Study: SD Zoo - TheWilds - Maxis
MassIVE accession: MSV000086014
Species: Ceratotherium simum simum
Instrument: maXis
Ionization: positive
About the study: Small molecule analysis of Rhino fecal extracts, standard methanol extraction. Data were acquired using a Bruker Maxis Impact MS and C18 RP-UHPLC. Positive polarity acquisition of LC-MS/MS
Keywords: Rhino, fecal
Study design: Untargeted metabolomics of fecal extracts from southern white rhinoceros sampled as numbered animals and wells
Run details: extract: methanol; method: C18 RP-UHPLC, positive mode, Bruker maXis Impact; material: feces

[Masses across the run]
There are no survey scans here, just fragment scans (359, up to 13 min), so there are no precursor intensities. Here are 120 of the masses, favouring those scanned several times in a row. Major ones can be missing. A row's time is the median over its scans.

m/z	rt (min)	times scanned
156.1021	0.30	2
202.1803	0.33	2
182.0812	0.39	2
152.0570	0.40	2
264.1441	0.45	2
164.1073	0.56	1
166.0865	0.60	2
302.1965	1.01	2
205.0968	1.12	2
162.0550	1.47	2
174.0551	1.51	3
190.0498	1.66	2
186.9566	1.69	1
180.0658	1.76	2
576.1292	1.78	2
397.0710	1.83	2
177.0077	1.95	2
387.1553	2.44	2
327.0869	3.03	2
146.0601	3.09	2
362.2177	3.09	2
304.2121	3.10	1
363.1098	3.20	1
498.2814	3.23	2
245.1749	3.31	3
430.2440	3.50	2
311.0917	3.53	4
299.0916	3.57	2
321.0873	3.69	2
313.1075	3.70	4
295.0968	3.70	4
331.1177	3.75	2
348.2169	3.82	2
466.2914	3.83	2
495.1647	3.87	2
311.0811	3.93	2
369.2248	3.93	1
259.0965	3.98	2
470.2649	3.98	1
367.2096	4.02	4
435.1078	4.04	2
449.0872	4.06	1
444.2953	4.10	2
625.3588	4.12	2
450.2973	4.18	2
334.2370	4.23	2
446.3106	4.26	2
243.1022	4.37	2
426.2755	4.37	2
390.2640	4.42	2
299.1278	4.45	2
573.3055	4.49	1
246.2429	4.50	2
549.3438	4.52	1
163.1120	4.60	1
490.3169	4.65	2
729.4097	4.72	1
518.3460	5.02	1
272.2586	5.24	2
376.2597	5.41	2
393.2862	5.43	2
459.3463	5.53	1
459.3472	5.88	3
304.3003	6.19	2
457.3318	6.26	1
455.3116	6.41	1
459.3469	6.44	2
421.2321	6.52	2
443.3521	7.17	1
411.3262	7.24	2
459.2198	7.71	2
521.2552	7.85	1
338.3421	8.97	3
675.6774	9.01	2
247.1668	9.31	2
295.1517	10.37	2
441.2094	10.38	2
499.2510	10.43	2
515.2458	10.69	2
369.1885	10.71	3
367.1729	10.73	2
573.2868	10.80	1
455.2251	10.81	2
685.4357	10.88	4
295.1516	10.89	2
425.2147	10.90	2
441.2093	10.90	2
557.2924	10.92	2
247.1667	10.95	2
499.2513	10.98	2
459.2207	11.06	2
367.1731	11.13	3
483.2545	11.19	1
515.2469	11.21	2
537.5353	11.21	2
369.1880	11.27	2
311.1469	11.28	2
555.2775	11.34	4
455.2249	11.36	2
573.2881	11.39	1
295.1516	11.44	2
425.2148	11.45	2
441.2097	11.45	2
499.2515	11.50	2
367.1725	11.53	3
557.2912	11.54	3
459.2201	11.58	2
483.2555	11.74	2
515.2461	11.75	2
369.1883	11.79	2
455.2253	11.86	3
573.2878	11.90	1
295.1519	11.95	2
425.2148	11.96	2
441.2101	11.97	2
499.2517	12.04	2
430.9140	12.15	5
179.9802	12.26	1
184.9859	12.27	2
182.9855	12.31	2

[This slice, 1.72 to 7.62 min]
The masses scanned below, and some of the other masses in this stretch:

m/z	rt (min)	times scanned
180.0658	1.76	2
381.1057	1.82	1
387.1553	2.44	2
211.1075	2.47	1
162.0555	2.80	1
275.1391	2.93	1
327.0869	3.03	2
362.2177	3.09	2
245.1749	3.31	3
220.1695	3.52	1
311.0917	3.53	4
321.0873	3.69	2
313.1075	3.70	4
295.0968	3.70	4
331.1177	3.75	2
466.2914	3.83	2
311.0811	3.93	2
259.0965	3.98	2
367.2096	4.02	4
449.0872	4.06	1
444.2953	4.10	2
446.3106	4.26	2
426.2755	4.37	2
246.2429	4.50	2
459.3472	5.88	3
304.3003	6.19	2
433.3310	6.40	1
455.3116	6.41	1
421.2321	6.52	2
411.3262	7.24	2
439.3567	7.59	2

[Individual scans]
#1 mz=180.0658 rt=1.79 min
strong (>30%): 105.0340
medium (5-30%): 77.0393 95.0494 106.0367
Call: Ion formula C9H10NO3+; adduct and structure open. Likely class: Benzene and substituted derivatives.
Annotated peaks:
  m/z 77.0393 C6H5+
  m/z 95.0494 C6H7O+ loss of C3H3NO2
  m/z 105.0340 C7H5O+ loss of C2H5NO2

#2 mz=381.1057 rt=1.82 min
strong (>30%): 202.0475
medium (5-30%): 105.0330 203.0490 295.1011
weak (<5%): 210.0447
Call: Ion formula C18H18N2NaO6+; adduct and structure open. Likely class: Benzene and substituted derivatives.
Annotated peaks:
  m/z 105.0330 C7H5O+
  m/z 202.0475 C9H9NNaO3+

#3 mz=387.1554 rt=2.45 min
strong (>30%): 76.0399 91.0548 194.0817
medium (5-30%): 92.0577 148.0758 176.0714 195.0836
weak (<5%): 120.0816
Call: Ion formula C20H23N2O6+; adduct and structure open.
Annotated peaks:
  m/z 76.0399 C2H6NO2+
  m/z 91.0548 C7H7+
  m/z 148.0758 C9H10NO+
  m/z 176.0714 C10H10NO2+
  m/z 194.0817 C10H12NO3+

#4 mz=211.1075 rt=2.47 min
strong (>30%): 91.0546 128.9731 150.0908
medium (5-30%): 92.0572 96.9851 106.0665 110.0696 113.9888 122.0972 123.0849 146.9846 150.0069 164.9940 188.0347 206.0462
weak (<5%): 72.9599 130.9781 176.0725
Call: Ion formula C10H15N2O3+; adduct and structure open. Another ion of the same compound would help confirm this.
Annotated peaks:
  m/z 91.0546 C7H7+
  m/z 122.0972 C8H12N+ loss of C2H3NO3
  m/z 150.0908 C9H12NO+ loss of CH3NO2

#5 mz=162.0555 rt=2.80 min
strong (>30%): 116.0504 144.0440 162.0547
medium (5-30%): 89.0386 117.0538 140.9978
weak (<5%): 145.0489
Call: Ion C9H8NO2+, likely [M+H]+ of C9H7NO2; structure open.
Annotated peaks:
  m/z 89.0386 C7H5+ loss of C2H3NO2
  m/z 116.0504 C8H6N+ loss of CH2O2
  m/z 144.0440 C9H6NO+ loss of H2O
  m/z 162.0547 precursor

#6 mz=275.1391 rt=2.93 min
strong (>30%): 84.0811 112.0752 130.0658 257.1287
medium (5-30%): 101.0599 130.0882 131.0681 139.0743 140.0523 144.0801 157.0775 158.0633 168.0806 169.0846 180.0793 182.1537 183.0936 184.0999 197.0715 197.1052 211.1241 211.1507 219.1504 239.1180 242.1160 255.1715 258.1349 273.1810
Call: Ion C15H19N2O3+, likely [M+H]+ of C15H18N2O3; structure open.
Possible structures for C15H18N2O3 [M+H]+ (probability):
  O=C(O)CCCCNCC(=O)c1c[nH]c2ccccc12 (in silico) (0.11)
  not listed (0.89)
Annotated peaks:
  m/z 84.0811 C5H10N+
  m/z 101.0599 C5H9O2+
  m/z 112.0752 C6H10NO+
  m/z 130.0658 C9H8N+
  m/z 144.0801 C10H10N+
  m/z 168.0806 C12H10N+
  m/z 180.0793 C10H12O3+•
  m/z 197.0715 C12H9N2O+
  m/z 211.1241 C14H15N2+ loss of CH2O2 + H2O
  m/z 219.1504 C13H19N2O+ loss of C2O2
  m/z 239.1180 C15H15N2O+ loss of 2 H2O
  m/z 257.1287 C15H17N2O2+ loss of H2O

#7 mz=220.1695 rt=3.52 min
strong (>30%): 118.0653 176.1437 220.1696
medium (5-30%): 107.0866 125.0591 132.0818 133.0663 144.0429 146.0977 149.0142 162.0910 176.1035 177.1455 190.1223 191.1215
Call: Ion C14H22NO+, likely [M+H]+ of C14H21NO; structure open.
Possible structures for C14H21NO [M+H]+ (probability):
  4-(4-butylphenyl)morpholine, CCCCc1ccc(N2CCOCC2)cc1 (0.14)
  4-[4-(2-methylpropyl)phenyl]morpholine, CC(C)Cc1ccc(N2CCOCC2)cc1 (0.05)
  4-[3-(2-methylpropyl)phenyl]morpholine, CC(C)Cc1cccc(N2CCOCC2)c1 (0.04)
  not listed (0.77)
Annotated peaks:
  m/z 107.0866 C8H11+
  m/z 118.0653 C8H8N+
  m/z 132.0818 C9H10N+ loss of C5H12O
  m/z 162.0910 C10H12NO+ loss of C4H10
  m/z 176.1437 C12H18N+ loss of C2H4O
  m/z 190.1223 C12H16NO+ loss of C2H6
  m/z 220.1696 precursor

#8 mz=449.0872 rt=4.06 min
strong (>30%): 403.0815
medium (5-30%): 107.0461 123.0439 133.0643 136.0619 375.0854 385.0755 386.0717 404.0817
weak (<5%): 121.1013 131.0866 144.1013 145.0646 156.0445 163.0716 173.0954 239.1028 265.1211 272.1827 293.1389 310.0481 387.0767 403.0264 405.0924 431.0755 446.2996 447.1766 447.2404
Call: Best formula C14H15ClF2N8O5 as [M+H]+; not identified further.
Annotated peaks:
  m/z 107.0461 C2H7N2O3+
  m/z 136.0619 C5H6N5+
  m/z 385.0755 C13H12ClF2N8O2+ loss of CH2O2 + H2O
  m/z 403.0815 C13H15ClFN7O5+•

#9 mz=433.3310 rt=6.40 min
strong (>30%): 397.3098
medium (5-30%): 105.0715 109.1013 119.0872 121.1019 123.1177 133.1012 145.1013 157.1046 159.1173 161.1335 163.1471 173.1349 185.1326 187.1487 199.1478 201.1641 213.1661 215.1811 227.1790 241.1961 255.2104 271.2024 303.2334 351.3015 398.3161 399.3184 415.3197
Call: Ion formula C27H45O4+; adduct and structure open. Likely class: Steroids and steroid derivatives.
Annotated peaks:
  m/z 109.1013 C8H13+
  m/z 121.1019 C9H13+
  m/z 123.1177 C9H15+
  m/z 133.1012 C10H13+
  m/z 145.1013 C11H13+
  m/z 159.1173 C12H15+
  m/z 161.1335 C12H17+
  m/z 185.1326 C14H17+
  m/z 187.1487 C14H19+
  m/z 199.1478 C15H19+
  m/z 201.1641 C15H21+
  m/z 215.1811 C16H23+
  m/z 227.1790 C17H23+
  m/z 241.1961 C18H25+
  m/z 255.2104 C19H27+
  m/z 303.2334 C20H31O2+
  m/z 397.3098 C27H41O2+ loss of 2 H2O
  m/z 415.3197 C27H43O3+ loss of H2O

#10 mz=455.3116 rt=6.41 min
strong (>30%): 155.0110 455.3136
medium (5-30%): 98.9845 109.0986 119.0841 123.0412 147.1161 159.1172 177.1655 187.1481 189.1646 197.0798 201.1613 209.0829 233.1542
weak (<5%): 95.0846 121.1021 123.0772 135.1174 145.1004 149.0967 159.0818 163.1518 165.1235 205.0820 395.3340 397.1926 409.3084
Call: Ion formula C27H44NaO4+; adduct and structure open. Another ion of the same compound would help confirm this.
Annotated peaks:
  m/z 121.1021 C9H13+
  m/z 135.1174 C10H15+
  m/z 147.1161 C11H15+
  m/z 149.0967 C10H13O+
  m/z 159.1172 C12H15+
  m/z 187.1481 C14H19+
  m/z 189.1646 C14H21+
  m/z 197.0798 C8H14NaO4+
  m/z 233.1542 C15H21O2+
  m/z 409.3084 C26H42NaO2+ loss of CH2O2
  m/z 455.3136 precursor

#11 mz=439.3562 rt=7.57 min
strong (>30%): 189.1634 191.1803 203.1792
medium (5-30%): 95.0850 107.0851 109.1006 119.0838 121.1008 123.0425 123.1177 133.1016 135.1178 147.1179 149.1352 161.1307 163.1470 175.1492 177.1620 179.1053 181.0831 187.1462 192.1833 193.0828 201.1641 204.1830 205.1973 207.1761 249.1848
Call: Ion formula C30H47O2+; adduct and structure open. Likely class: Prenol lipids.
Annotated peaks:
  m/z 95.0850 C7H11+
  m/z 107.0851 C8H11+
  m/z 109.1006 C8H13+
  m/z 121.1008 C9H13+
  m/z 123.1177 C9H15+
  m/z 133.1016 C10H13+
  m/z 135.1178 C10H15+
  m/z 147.1179 C11H15+
  m/z 175.1492 C13H19+
  m/z 189.1634 C14H21+
  m/z 191.1803 C14H23+
  m/z 201.1641 C15H21+
  m/z 203.1792 C15H23+
  m/z 249.1848 C16H25O2+

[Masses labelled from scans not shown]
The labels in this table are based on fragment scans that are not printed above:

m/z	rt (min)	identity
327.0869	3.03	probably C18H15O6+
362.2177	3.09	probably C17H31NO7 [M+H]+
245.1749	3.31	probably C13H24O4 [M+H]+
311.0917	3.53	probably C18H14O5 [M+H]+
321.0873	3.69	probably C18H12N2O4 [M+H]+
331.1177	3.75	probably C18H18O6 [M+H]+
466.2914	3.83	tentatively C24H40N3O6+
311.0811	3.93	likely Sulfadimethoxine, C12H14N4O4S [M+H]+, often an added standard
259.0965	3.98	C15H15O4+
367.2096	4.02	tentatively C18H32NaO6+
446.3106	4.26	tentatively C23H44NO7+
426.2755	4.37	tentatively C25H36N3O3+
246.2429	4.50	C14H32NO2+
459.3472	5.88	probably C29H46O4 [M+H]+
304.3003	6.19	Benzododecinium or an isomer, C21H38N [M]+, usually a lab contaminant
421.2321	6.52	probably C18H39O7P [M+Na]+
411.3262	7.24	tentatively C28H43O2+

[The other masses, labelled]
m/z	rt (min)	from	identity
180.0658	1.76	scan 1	C9H10NO3+
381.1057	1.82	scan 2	C18H18N2NaO6+
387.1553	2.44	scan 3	C20H23N2O6+
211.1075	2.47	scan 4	probably C10H15N2O3+
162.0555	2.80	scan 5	probably C9H7NO2 [M+H]+
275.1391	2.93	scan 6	probably C15H18N2O3 [M+H]+
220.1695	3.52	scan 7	probably C14H21NO [M+H]+
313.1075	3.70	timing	probably [M+H-H2O]+ of the molecule that gives 331.1177 (C18H18O6)
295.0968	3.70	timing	probably [M+H-2H2O]+ of the molecule that gives 331.1177 (C18H18O6)
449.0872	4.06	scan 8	probably C14H15ClF2N8O5 [M+H]+
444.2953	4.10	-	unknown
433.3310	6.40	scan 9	C27H45O4+
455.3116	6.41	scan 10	probably C27H44NaO4+
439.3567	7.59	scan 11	C30H47O2+

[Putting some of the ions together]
- At 3.75 min, 3 masses probably come from one molecule, C18H18O6: 331.1177 [M+H]+, 313.1075 [M+H-H2O]+ and 295.0968 [M+H-2H2O]+.